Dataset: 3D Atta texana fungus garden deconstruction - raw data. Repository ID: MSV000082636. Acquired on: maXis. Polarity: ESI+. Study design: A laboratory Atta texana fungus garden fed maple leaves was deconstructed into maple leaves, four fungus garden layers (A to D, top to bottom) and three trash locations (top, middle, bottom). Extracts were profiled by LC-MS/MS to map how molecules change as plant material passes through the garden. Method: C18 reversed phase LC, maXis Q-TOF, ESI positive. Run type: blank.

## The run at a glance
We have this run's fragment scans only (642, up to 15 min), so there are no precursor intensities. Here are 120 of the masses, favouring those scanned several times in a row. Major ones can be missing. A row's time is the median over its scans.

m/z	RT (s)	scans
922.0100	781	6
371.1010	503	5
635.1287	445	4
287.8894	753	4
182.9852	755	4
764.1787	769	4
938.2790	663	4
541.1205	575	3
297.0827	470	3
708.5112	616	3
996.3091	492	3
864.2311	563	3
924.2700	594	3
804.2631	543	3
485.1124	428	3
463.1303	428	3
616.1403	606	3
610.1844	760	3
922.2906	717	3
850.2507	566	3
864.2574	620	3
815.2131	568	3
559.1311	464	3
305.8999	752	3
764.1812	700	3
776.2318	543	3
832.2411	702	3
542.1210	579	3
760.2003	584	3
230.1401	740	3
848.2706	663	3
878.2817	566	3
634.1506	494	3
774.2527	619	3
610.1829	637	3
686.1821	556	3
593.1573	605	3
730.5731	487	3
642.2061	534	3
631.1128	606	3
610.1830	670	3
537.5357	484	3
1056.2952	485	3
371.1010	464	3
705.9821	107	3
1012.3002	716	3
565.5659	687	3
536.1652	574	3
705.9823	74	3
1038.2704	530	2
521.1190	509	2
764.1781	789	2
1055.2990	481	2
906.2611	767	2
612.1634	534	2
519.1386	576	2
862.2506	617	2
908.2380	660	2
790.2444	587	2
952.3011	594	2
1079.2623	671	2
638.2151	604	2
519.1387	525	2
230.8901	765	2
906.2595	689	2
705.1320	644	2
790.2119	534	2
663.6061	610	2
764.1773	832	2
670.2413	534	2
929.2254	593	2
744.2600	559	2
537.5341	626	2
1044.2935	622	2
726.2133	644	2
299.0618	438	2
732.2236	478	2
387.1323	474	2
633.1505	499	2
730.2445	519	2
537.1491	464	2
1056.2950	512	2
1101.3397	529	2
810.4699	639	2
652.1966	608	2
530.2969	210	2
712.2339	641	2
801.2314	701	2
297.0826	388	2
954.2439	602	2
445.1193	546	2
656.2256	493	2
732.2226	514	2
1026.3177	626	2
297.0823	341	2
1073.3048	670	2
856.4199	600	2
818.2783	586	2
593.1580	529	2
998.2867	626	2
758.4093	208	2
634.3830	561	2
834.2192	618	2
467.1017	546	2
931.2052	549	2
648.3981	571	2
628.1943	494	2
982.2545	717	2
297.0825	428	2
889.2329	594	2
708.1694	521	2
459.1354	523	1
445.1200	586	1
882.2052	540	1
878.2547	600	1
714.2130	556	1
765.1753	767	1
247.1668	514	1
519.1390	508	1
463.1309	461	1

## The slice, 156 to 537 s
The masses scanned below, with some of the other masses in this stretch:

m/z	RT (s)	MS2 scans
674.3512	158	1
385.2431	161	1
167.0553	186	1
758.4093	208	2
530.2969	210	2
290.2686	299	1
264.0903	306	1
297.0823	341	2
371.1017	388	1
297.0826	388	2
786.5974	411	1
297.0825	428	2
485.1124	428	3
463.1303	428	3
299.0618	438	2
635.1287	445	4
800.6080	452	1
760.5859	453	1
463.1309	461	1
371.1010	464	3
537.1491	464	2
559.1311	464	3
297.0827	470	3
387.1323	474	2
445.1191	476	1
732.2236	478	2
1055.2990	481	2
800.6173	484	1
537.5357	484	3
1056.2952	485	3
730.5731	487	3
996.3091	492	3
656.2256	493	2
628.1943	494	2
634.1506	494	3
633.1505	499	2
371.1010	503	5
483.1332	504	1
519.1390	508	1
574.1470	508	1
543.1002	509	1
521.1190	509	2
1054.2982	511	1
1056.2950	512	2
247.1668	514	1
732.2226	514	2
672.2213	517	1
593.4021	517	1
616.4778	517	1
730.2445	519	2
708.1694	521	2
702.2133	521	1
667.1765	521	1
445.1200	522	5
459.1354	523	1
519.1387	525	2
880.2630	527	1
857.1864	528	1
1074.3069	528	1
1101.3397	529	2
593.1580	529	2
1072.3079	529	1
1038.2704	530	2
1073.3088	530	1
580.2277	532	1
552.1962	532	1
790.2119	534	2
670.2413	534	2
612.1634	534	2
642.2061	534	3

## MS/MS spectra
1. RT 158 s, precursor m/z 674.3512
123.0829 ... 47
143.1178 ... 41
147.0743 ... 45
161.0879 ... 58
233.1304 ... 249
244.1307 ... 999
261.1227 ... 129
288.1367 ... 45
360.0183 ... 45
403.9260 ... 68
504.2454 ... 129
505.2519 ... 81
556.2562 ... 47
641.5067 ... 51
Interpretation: Ion C32H48N7O9+, likely [M+H]+ of C32H47N7O9; structure open.
Annotated peaks:
143.1178: C7H15N2O+
244.1307: C11H14N7+
261.1227: C14H17N2O3+
504.2454: C24H34N5O7+
505.2519: C26H37N2O8+
Possible structures for C32H47N7O9 [M+H]+ (probability):
CC(N)C(=O)NC(C(=O)N1CCCC1C(=O)NC(Cc1ccc(O)cc1)C(=O)N1CCCC1C(=O)NC(CCC(N)=O)C(=O)O)C(C)C, p=51%
other, p=49%

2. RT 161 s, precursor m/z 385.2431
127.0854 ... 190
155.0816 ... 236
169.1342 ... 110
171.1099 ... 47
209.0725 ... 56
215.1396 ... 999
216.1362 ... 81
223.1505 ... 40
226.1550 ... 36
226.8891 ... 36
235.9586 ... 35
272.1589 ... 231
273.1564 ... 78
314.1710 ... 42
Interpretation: Ion C18H33N4O5+, likely [M+H]+ of C18H32N4O5; structure open. Likely class: Polypeptides.
Annotated peaks:
155.0816: C7H11N2O2+
169.1342: C9H17N2O+
215.1396: C10H19N2O3+
272.1589: C12H22N3O4+
273.1564: C11H21N4O4+
314.1710: C14H24N3O5+ (C4H9N lost)
Possible structures for C18H32N4O5 [M+H]+ (probability):
CCC(C)C(N)C(=O)NCC(=O)N1CCCC1C(=O)NC(C(=O)O)C(C)C (in silico), p=11%
CC(C)CC(N)C(=O)NCC(=O)N1CCCC1C(=O)NC(C(=O)O)C(C)C (in silico), p=11%
other, p=78%

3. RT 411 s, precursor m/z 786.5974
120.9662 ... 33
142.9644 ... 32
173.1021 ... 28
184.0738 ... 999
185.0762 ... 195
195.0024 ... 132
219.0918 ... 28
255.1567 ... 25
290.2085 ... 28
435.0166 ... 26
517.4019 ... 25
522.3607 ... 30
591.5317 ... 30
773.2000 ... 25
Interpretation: [M+H]+ of PC 36:2, C44H84NO8P (rule-based lipid annotation). Only the total of carbons and double bonds is known.
Annotated peaks:
184.0738: C5H15NO4P+

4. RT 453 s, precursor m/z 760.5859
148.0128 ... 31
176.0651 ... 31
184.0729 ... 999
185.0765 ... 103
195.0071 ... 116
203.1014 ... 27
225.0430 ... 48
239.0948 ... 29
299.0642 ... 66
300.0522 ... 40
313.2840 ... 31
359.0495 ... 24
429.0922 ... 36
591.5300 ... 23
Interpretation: Fragments are those of a phosphatidylcholine. Mass fits PC 34:1, C42H82NO8P, as [M+H]+.
Annotated peaks:
184.0729: C5H15NO4P+

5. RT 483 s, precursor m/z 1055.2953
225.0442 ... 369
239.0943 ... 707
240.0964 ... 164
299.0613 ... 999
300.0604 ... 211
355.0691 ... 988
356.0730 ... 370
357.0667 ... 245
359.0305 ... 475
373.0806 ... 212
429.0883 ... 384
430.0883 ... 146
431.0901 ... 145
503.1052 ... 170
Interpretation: Likely siloxane background ion.

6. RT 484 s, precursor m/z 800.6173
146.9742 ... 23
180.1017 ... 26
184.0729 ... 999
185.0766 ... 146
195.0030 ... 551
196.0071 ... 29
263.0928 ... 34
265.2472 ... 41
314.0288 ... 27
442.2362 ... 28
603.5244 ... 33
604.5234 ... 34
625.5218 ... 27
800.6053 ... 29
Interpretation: Level 4: C45H87NO8P+.
Annotated peaks:
184.0729: C5H15NO4P+

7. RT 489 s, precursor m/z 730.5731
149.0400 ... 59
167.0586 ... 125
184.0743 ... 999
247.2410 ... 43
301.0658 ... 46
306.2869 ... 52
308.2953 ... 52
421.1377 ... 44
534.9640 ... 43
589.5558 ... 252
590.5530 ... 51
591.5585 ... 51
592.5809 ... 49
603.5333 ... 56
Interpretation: Ion formula C41H81NO7P+; adduct and structure open.

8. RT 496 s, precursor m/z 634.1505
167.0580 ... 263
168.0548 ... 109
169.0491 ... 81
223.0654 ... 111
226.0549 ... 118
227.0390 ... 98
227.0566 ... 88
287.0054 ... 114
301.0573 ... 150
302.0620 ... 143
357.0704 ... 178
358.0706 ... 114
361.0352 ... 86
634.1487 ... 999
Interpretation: Low-mass fragments fit 168.0548 C10H6N3+. No formula scored well. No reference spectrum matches.

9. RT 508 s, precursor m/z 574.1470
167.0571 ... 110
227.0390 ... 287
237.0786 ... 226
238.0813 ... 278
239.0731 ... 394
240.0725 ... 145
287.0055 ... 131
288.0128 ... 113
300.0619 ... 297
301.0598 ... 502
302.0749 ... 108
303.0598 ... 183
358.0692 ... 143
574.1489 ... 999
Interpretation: No formula scored well. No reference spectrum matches.

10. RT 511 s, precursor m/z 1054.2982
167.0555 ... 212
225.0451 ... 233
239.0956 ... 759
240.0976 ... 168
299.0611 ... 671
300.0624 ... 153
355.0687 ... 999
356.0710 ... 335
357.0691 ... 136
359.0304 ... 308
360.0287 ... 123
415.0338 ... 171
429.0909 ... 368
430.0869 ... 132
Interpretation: Likely siloxane background ion.

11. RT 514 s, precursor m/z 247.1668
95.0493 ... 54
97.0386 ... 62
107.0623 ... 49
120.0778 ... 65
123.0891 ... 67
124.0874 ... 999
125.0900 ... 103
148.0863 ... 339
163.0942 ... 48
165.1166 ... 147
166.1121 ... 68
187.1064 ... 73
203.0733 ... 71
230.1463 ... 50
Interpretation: Ion formula probably C12H19N6+. A better scan would help confirm this.
Annotated peaks:
124.0874: C6H10N3+
148.0863: C8H10N3+ (C4H9N3 lost)

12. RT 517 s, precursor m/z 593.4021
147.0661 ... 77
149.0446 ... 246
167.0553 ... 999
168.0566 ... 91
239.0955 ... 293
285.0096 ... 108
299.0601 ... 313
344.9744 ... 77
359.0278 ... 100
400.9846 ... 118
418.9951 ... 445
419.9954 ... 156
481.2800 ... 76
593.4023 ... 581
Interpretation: Likely siloxane background ion.

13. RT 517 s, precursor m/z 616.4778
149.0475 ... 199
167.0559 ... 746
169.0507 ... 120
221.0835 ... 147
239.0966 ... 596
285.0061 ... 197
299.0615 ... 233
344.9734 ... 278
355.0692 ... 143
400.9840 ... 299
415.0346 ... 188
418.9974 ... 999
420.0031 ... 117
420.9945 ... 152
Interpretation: Likely siloxane background ion. A better scan would help confirm this.

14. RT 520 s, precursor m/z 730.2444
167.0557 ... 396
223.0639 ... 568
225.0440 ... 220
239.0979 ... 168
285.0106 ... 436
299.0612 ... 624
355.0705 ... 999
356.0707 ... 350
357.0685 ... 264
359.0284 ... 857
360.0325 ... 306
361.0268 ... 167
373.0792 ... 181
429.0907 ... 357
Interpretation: Likely siloxane background ion.

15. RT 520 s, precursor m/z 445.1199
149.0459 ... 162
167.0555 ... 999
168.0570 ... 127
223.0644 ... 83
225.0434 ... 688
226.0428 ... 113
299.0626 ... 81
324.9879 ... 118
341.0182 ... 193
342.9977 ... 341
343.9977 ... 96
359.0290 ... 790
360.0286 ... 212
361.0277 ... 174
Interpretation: Likely siloxane background ion.

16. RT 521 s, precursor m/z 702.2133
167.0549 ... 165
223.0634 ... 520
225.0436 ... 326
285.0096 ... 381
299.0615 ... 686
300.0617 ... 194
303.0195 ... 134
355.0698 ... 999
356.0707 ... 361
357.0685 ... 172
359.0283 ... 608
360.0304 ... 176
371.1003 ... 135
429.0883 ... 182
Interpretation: Likely siloxane background ion.

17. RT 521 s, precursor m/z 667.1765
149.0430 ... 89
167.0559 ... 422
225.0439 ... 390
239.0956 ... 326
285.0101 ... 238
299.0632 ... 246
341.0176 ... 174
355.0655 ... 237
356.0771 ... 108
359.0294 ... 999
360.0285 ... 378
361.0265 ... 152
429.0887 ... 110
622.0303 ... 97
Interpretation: Likely siloxane background ion.

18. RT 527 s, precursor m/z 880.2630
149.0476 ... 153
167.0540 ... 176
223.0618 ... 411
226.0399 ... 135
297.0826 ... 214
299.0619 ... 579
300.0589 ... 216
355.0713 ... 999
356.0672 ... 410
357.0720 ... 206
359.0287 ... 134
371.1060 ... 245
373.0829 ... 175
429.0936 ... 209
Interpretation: Likely siloxane background ion. A better scan would help confirm this.

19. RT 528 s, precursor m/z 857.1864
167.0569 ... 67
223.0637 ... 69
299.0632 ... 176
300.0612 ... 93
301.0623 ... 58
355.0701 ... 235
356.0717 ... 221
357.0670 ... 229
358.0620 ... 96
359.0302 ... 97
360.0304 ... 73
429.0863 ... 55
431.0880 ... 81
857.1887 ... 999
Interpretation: Likely siloxane background ion.

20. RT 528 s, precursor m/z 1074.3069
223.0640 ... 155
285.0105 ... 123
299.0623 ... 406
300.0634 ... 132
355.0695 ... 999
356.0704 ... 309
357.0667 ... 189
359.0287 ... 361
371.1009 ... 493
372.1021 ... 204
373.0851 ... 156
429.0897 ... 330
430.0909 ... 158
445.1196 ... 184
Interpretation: Likely siloxane background ion.

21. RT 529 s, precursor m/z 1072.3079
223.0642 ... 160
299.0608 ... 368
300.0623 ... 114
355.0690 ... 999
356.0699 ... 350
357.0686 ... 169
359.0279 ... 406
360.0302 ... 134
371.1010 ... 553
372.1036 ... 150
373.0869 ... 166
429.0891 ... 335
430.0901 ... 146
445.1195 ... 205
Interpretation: Likely siloxane background ion.

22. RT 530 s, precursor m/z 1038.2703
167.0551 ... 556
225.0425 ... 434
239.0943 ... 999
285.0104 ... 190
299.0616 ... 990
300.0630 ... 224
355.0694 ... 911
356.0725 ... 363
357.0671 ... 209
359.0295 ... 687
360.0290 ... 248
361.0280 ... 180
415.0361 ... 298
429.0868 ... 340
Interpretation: Likely siloxane background ion.

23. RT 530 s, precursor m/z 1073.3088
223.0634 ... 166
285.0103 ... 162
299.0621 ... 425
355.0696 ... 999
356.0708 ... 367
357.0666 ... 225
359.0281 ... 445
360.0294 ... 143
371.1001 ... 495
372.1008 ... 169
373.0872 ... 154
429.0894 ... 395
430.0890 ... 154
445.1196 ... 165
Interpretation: Likely siloxane background ion.

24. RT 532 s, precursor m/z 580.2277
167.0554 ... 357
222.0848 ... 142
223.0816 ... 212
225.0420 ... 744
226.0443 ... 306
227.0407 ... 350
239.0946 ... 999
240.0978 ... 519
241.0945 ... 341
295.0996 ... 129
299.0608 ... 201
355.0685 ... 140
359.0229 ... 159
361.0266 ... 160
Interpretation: Likely siloxane background ion. A better scan would help confirm this.

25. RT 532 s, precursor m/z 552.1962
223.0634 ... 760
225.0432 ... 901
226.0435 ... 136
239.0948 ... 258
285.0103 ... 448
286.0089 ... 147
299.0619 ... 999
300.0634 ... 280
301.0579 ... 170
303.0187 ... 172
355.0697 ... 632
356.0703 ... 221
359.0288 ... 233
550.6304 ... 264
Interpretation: Likely siloxane background ion.

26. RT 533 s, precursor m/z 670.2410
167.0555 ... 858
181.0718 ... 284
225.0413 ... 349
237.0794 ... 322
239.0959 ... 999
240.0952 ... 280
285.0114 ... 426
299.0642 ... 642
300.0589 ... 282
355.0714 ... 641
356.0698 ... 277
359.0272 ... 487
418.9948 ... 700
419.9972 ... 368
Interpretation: Likely siloxane background ion.

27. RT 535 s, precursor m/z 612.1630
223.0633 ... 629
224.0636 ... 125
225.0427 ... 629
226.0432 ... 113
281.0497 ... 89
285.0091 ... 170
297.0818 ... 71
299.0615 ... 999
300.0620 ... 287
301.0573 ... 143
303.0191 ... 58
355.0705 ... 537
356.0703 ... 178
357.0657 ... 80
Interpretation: Likely siloxane background ion.

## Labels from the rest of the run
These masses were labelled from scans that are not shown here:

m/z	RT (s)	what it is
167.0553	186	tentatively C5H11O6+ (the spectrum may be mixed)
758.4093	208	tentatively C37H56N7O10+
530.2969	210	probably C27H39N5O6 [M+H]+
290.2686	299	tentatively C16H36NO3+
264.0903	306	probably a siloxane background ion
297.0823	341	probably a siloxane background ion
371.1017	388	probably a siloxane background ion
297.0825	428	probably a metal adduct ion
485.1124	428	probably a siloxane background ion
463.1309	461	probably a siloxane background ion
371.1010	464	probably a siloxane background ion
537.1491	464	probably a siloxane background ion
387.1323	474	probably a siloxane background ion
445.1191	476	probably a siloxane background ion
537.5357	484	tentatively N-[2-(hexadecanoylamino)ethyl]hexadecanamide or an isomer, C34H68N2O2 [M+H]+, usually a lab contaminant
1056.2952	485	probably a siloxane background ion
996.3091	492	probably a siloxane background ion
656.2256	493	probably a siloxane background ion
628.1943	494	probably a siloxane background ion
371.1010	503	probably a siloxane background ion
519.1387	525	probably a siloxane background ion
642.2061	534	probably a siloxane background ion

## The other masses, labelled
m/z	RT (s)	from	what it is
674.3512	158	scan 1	probably C32H47N7O9 [M+H]+
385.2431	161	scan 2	probably C18H32N4O5 [M+H]+
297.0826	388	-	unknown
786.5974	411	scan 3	PC 36:2, C44H84NO8P [M+H]+
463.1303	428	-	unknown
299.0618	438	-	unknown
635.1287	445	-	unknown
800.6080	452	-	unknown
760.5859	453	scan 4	PC 34:1, C42H82NO8P [M+H]+
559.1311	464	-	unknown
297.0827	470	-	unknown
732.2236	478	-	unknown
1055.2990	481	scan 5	probably a siloxane background ion
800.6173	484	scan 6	C45H87NO8P+
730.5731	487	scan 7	probably C41H81NO7P+
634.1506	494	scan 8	unknown
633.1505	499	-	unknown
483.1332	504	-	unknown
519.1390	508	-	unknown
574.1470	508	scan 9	unknown
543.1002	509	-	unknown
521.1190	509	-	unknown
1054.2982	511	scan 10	probably a siloxane background ion
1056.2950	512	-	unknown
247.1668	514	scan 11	tentatively C12H19N6+
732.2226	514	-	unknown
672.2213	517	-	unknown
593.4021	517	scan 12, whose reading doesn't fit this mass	unknown
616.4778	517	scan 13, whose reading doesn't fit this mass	unknown
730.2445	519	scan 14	probably a siloxane background ion
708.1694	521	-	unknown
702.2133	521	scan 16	probably a siloxane background ion
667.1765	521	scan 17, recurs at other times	probably a siloxane background ion (perhaps background, or a peak's tail)
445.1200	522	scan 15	probably a siloxane background ion
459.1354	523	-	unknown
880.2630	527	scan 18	probably a siloxane background ion
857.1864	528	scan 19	probably a siloxane background ion
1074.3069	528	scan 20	probably a siloxane background ion
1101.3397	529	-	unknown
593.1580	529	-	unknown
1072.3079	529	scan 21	probably a siloxane background ion
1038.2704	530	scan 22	probably a siloxane background ion
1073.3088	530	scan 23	probably a siloxane background ion
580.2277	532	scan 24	probably a siloxane background ion
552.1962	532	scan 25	probably a siloxane background ion
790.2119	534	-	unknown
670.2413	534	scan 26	probably a siloxane background ion
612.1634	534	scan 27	probably a siloxane background ion